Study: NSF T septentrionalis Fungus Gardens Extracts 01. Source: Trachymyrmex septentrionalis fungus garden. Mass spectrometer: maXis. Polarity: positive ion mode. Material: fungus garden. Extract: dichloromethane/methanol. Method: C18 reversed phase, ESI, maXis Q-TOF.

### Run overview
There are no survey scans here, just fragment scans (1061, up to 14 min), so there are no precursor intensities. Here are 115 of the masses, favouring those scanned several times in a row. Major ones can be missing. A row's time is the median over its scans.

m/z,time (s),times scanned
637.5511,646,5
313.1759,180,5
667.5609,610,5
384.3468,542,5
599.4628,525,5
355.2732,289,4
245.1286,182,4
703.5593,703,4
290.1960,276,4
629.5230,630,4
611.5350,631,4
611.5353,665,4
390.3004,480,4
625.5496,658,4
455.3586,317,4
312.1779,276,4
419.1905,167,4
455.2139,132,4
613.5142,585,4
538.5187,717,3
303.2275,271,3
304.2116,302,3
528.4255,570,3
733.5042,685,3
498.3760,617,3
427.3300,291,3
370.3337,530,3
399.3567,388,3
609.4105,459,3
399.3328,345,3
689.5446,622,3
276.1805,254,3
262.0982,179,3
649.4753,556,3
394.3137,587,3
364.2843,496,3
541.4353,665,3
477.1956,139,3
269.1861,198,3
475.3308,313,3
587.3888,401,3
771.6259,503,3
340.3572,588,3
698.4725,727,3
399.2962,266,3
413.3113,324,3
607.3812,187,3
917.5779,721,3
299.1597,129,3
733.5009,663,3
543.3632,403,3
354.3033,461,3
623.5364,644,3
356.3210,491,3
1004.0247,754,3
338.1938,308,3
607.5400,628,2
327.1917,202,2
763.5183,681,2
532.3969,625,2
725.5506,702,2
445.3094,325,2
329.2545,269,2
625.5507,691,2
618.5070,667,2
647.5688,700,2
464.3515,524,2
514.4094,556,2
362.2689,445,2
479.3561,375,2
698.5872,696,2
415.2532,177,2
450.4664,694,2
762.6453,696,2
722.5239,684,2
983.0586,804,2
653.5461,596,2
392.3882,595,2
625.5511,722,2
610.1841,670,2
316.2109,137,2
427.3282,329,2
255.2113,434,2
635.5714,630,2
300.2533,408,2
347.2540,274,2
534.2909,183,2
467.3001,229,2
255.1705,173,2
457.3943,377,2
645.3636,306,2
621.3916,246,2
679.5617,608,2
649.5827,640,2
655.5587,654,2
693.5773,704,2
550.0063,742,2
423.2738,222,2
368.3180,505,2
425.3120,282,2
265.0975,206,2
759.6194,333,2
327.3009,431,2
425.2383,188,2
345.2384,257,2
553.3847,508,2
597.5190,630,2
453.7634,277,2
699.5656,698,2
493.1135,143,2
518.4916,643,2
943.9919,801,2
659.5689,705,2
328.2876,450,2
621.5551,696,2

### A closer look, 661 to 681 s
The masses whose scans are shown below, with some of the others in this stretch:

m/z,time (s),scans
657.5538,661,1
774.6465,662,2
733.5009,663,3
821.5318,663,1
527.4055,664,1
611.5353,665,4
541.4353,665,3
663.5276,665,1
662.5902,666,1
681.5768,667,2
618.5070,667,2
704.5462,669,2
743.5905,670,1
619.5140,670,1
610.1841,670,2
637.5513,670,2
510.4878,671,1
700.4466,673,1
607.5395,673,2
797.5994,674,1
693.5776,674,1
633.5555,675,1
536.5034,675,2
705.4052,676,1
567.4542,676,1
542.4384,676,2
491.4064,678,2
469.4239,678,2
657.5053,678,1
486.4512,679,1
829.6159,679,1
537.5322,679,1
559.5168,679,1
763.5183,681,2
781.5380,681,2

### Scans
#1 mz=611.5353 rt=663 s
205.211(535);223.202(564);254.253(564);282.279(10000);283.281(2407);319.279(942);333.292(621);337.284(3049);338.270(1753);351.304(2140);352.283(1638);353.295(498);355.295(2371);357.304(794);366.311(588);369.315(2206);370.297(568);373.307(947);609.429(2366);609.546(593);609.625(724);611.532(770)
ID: Tentatively the lipid Cer 36:3;O4 (C36H67NO5, [M+NH4]+). Estimated probability 0.57.
Peak formulas, by exact mass: 611.532 C36H71N2O5+ precursor; 373.307 C20H41N2O4+; 355.295 C20H39N2O3+; 352.283 C21H38NO3+; 337.284 C20H37N2O2+; 282.279 C18H36NO+

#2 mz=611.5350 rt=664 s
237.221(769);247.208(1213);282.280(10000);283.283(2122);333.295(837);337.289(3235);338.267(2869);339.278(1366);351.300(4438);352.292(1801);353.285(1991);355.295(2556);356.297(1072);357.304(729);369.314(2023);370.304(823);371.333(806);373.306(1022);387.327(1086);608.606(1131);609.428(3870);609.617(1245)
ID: Tentatively the lipid Cer 36:3;O4 (C36H67NO5, [M+NH4]+). This scan alone may not settle the call. Estimated probability 0.53.
Peak formulas, by exact mass: 373.306 C20H41N2O4+; 355.295 C20H39N2O3+; 351.300 C21H39N2O2+; 338.267 C20H36NO3+; 282.280 C18H36NO+; 237.221 C16H29O+

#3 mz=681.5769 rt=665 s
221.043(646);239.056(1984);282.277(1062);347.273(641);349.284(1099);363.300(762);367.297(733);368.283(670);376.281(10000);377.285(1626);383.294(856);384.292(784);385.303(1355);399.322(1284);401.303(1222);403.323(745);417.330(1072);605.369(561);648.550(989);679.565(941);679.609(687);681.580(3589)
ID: Tentative composition C40H77N2O6+. This scan alone may not settle the call. Estimated probability 0.88.
Possible structures for C40H76N2O6 [M+H]+ (probability): CCCCCCCCCCCCCC(CC(=O)NC(CCCN)C(=O)O)OC(=O)C(O)CCCCCCCCC1CC1CCCCCC (15%); CCCCCCCCCCCCCC(CC(=O)NC(CCCN)C(=O)O)OC(=O)CC(O)CCCCCCCC1CC1CCCCCC (5%); not listed (80%)
Peak formulas, by exact mass: 681.580 C40H77N2O6+ precursor; 417.330 C22H45N2O5+; 399.322 C22H43N2O4+; 367.297 C21H39N2O3+; 363.300 C22H39N2O2+; 349.284 C21H37N2O2+; 347.273 C26H35+

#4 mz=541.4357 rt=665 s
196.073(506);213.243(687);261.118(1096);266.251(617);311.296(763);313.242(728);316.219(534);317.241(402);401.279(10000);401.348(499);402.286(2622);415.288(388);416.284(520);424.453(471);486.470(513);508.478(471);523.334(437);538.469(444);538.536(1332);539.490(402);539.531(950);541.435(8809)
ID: Tentative composition C30H63NaO4P+. This scan alone may not settle the call. Estimated probability 0.69.
Peak formulas, by exact mass: 541.435 C30H63NaO4P+ precursor; 401.279 C20H43NaO4P+ (C10H20 lost)

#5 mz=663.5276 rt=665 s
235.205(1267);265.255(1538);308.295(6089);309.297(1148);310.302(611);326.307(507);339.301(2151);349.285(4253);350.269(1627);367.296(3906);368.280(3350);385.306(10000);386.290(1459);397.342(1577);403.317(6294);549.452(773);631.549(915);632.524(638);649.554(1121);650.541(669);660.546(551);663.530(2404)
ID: Tentative formulas, best first: C39H71N2O6+ 0.27. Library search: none.

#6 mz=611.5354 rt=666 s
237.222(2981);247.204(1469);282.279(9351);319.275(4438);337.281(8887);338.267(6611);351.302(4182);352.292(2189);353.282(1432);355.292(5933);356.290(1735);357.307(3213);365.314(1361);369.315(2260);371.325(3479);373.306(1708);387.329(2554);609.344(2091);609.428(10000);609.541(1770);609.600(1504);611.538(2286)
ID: Tentative composition C36H71N2O5+.

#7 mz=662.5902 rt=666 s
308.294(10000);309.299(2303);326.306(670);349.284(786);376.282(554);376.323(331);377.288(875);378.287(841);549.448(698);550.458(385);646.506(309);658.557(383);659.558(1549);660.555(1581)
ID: Tentative formulas, best first: C38H80NO7+ 0.09. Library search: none.

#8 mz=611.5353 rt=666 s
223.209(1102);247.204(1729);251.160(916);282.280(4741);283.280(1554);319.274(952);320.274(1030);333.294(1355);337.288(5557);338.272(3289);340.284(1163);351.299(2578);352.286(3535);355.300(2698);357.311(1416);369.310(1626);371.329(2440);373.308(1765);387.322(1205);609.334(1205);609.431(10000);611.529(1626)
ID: Tentative composition C36H71N2O5+. This scan alone may not settle the call.

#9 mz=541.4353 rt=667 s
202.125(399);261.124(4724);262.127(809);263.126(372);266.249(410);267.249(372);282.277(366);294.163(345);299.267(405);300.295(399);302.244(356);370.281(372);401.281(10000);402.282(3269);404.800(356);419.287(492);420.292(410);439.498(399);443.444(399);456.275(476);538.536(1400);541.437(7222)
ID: Tentative composition C30H63NaO4P+. This scan alone may not settle the call.

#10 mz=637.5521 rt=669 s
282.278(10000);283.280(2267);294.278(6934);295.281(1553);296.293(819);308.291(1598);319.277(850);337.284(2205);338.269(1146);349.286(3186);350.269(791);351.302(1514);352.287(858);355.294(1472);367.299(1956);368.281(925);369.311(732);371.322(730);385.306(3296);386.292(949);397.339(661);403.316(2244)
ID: Tentative composition C38H73N2O5+. This scan alone may not settle the call. Estimated probability 0.67.
Peak formulas, by exact mass: 403.316 C21H43N2O5+; 385.306 C21H41N2O4+; 369.311 C21H41N2O3+; 368.281 C21H38NO4+; 355.294 C20H39N2O3+; 351.302 C21H39N2O2+; 350.269 C21H36NO3+; 349.286 C21H37N2O2+; 338.269 C20H36NO3+; 337.284 C20H37N2O2+; 296.293 C19H38NO+; 294.278 C19H36NO+; 282.278 C18H36NO+

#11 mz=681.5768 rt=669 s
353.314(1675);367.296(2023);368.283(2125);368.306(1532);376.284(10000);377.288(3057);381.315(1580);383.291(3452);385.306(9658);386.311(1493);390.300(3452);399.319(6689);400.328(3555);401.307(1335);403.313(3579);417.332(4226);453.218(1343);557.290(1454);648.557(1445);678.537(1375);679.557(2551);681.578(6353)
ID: Tentative composition C40H77N2O6+. This scan alone may not settle the call.

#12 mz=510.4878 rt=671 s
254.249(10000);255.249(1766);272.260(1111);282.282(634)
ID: Tentative composition C32H64NO3+. This scan alone may not settle the call. Estimated probability 0.81.
Peak formulas, by exact mass: 254.249 C16H32NO+

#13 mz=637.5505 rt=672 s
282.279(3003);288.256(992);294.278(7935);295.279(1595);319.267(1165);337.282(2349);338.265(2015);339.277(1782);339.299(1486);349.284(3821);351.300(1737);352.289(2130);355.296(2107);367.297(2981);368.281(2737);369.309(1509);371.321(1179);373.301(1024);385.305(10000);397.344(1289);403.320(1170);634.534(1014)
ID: Tentative composition C38H73N2O5+. This scan alone may not settle the call. Estimated probability 0.71.
Peak formulas, by exact mass: 397.344 C23H45N2O3+; 385.305 C21H41N2O4+; 368.281 C21H38NO4+; 367.297 C21H39N2O3+; 355.296 C20H39N2O3+; 351.300 C21H39N2O2+; 349.284 C21H37N2O2+; 339.299 C20H39N2O2+; 294.278 C19H36NO+; 282.279 C18H36NO+

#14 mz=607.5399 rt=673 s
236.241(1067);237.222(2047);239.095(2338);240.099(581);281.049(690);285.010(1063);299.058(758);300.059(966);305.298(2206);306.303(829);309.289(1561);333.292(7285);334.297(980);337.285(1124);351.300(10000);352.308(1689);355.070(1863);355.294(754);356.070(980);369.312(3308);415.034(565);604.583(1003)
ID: Tentative composition C37H71N2O4+. Estimated probability 0.72.
Peak formulas, by exact mass: 369.312 C21H41N2O3+; 355.294 C20H39N2O3+; 351.300 C21H39N2O2+; 337.285 C20H37N2O2+; 309.289 C19H37N2O+; 237.222 C16H29O+

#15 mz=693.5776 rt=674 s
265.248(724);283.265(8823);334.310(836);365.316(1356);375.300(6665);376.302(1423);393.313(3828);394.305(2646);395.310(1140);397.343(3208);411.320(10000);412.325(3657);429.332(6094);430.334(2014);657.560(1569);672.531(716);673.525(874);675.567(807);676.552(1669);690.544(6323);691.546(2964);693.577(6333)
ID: Tentative composition C46H77O4+. This scan alone may not settle the call. Much of the strong signal is not assigned to this ion.

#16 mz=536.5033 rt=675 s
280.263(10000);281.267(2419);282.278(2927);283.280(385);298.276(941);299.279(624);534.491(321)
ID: Likely the lipid Cer 34:2;O2 (C34H65NO3, [M+H]+). This scan alone may not settle the call. Estimated probability 0.70.
Peak formulas, by exact mass: 282.278 C18H36NO+; 280.263 C18H34NO+

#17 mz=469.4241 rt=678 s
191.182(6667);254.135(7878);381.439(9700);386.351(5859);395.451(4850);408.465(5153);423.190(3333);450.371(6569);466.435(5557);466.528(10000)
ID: Tentative composition C29H57O4+. Another ion of the same compound would help confirm this. Much of the strong signal is not assigned to this ion.

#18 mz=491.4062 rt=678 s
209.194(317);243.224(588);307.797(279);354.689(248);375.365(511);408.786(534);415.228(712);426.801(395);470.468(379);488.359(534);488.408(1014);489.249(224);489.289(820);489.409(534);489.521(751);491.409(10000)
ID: Tentative composition C29H56NaO4+. Another ion of the same compound would help confirm this.

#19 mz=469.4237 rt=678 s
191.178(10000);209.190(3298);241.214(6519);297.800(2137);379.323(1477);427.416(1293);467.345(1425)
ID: Tentative composition C29H57O4+. Estimated probability 0.65.
Possible structures for C29H56O4 [M+H]+ (probability): 14-pentadecanoyloxytetradecanoic acid, CCCCCCCCCCCCCCC(=O)OCCCCCCCCCCCCCC(=O)O (10%); 3-tetradecanoyloxypentadecanoic acid, CCCCCCCCCCCCCC(=O)OC(CCCCCCCCCCCC)CC(=O)O (4%); not listed (86%)
Peak formulas, by exact mass: 427.416 C27H55O3+ (C2H2O lost); 209.190 C14H25O+; 191.178 C14H23+

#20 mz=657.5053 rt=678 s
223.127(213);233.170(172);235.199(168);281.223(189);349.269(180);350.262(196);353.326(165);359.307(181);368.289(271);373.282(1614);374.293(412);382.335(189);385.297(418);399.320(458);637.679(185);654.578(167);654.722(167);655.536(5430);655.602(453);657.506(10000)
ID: Tentative composition C39H70NaO6+. Another ion of the same compound would help confirm this.

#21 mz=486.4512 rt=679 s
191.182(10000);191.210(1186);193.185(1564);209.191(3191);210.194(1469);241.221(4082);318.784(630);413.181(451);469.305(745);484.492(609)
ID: Tentative composition C29H60NO4+. This scan alone may not settle the call. Much of the strong signal is not assigned to this ion.

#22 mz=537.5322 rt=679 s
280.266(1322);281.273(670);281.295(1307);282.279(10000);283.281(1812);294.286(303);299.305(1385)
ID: [M+H]+ of C34H68N2O2; a weak lead is N-[2-(hexadecanoylamino)ethyl]hexadecanamide, CCCCCCCCCCCCCCCC(=O)NCCNC(=O)CCCCCCCCCCCCCCC or something close to it. This scan alone may not settle the call. Estimated probability 0.69.
Peak formulas, by exact mass: 299.305 C18H39N2O+; 282.279 C18H36NO+; 281.295 C18H37N2+

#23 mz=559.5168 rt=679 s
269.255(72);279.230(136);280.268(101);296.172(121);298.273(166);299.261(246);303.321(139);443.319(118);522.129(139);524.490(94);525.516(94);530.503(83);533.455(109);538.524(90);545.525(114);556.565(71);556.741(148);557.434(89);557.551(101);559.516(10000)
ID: Composition C34H68N2NaO2+; not identified further. Another ion of the same compound would help confirm this.

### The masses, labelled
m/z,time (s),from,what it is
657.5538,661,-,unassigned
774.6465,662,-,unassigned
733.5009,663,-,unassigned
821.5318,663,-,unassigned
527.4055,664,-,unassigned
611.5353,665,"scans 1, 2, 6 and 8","tentatively Cer 36:3;O4, C36H67NO5 [M+NH4]+"
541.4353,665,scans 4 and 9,tentatively C30H63NaO4P+
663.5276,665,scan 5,unassigned
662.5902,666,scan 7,unassigned
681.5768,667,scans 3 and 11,tentatively C40H77N2O6+
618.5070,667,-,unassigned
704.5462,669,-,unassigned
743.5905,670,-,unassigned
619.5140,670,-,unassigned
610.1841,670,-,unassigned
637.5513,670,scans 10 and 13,tentatively C38H73N2O5+
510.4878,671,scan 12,tentatively C32H64NO3+
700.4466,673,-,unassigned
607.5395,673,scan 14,tentatively C37H71N2O4+
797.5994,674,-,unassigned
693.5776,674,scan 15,tentatively C46H77O4+ (the spectrum may be mixed)
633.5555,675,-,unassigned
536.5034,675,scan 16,"likely Cer 34:2;O2, C34H65NO3 [M+H]+"
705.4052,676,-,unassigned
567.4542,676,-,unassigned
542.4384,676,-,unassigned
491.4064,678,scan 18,tentatively C29H56NaO4+
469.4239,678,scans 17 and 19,tentatively C29H57O4+ (the spectrum may be mixed)
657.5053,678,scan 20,tentatively C39H70NaO6+
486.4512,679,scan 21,tentatively C29H60NO4+ (the spectrum may be mixed)
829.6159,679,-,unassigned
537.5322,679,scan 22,"tentatively N-[2-(hexadecanoylamino)ethyl]hexadecanamide or an isomer, C34H68N2O2 [M+H]+, usually a lab contaminant"
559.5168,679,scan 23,probably C34H68N2NaO2+
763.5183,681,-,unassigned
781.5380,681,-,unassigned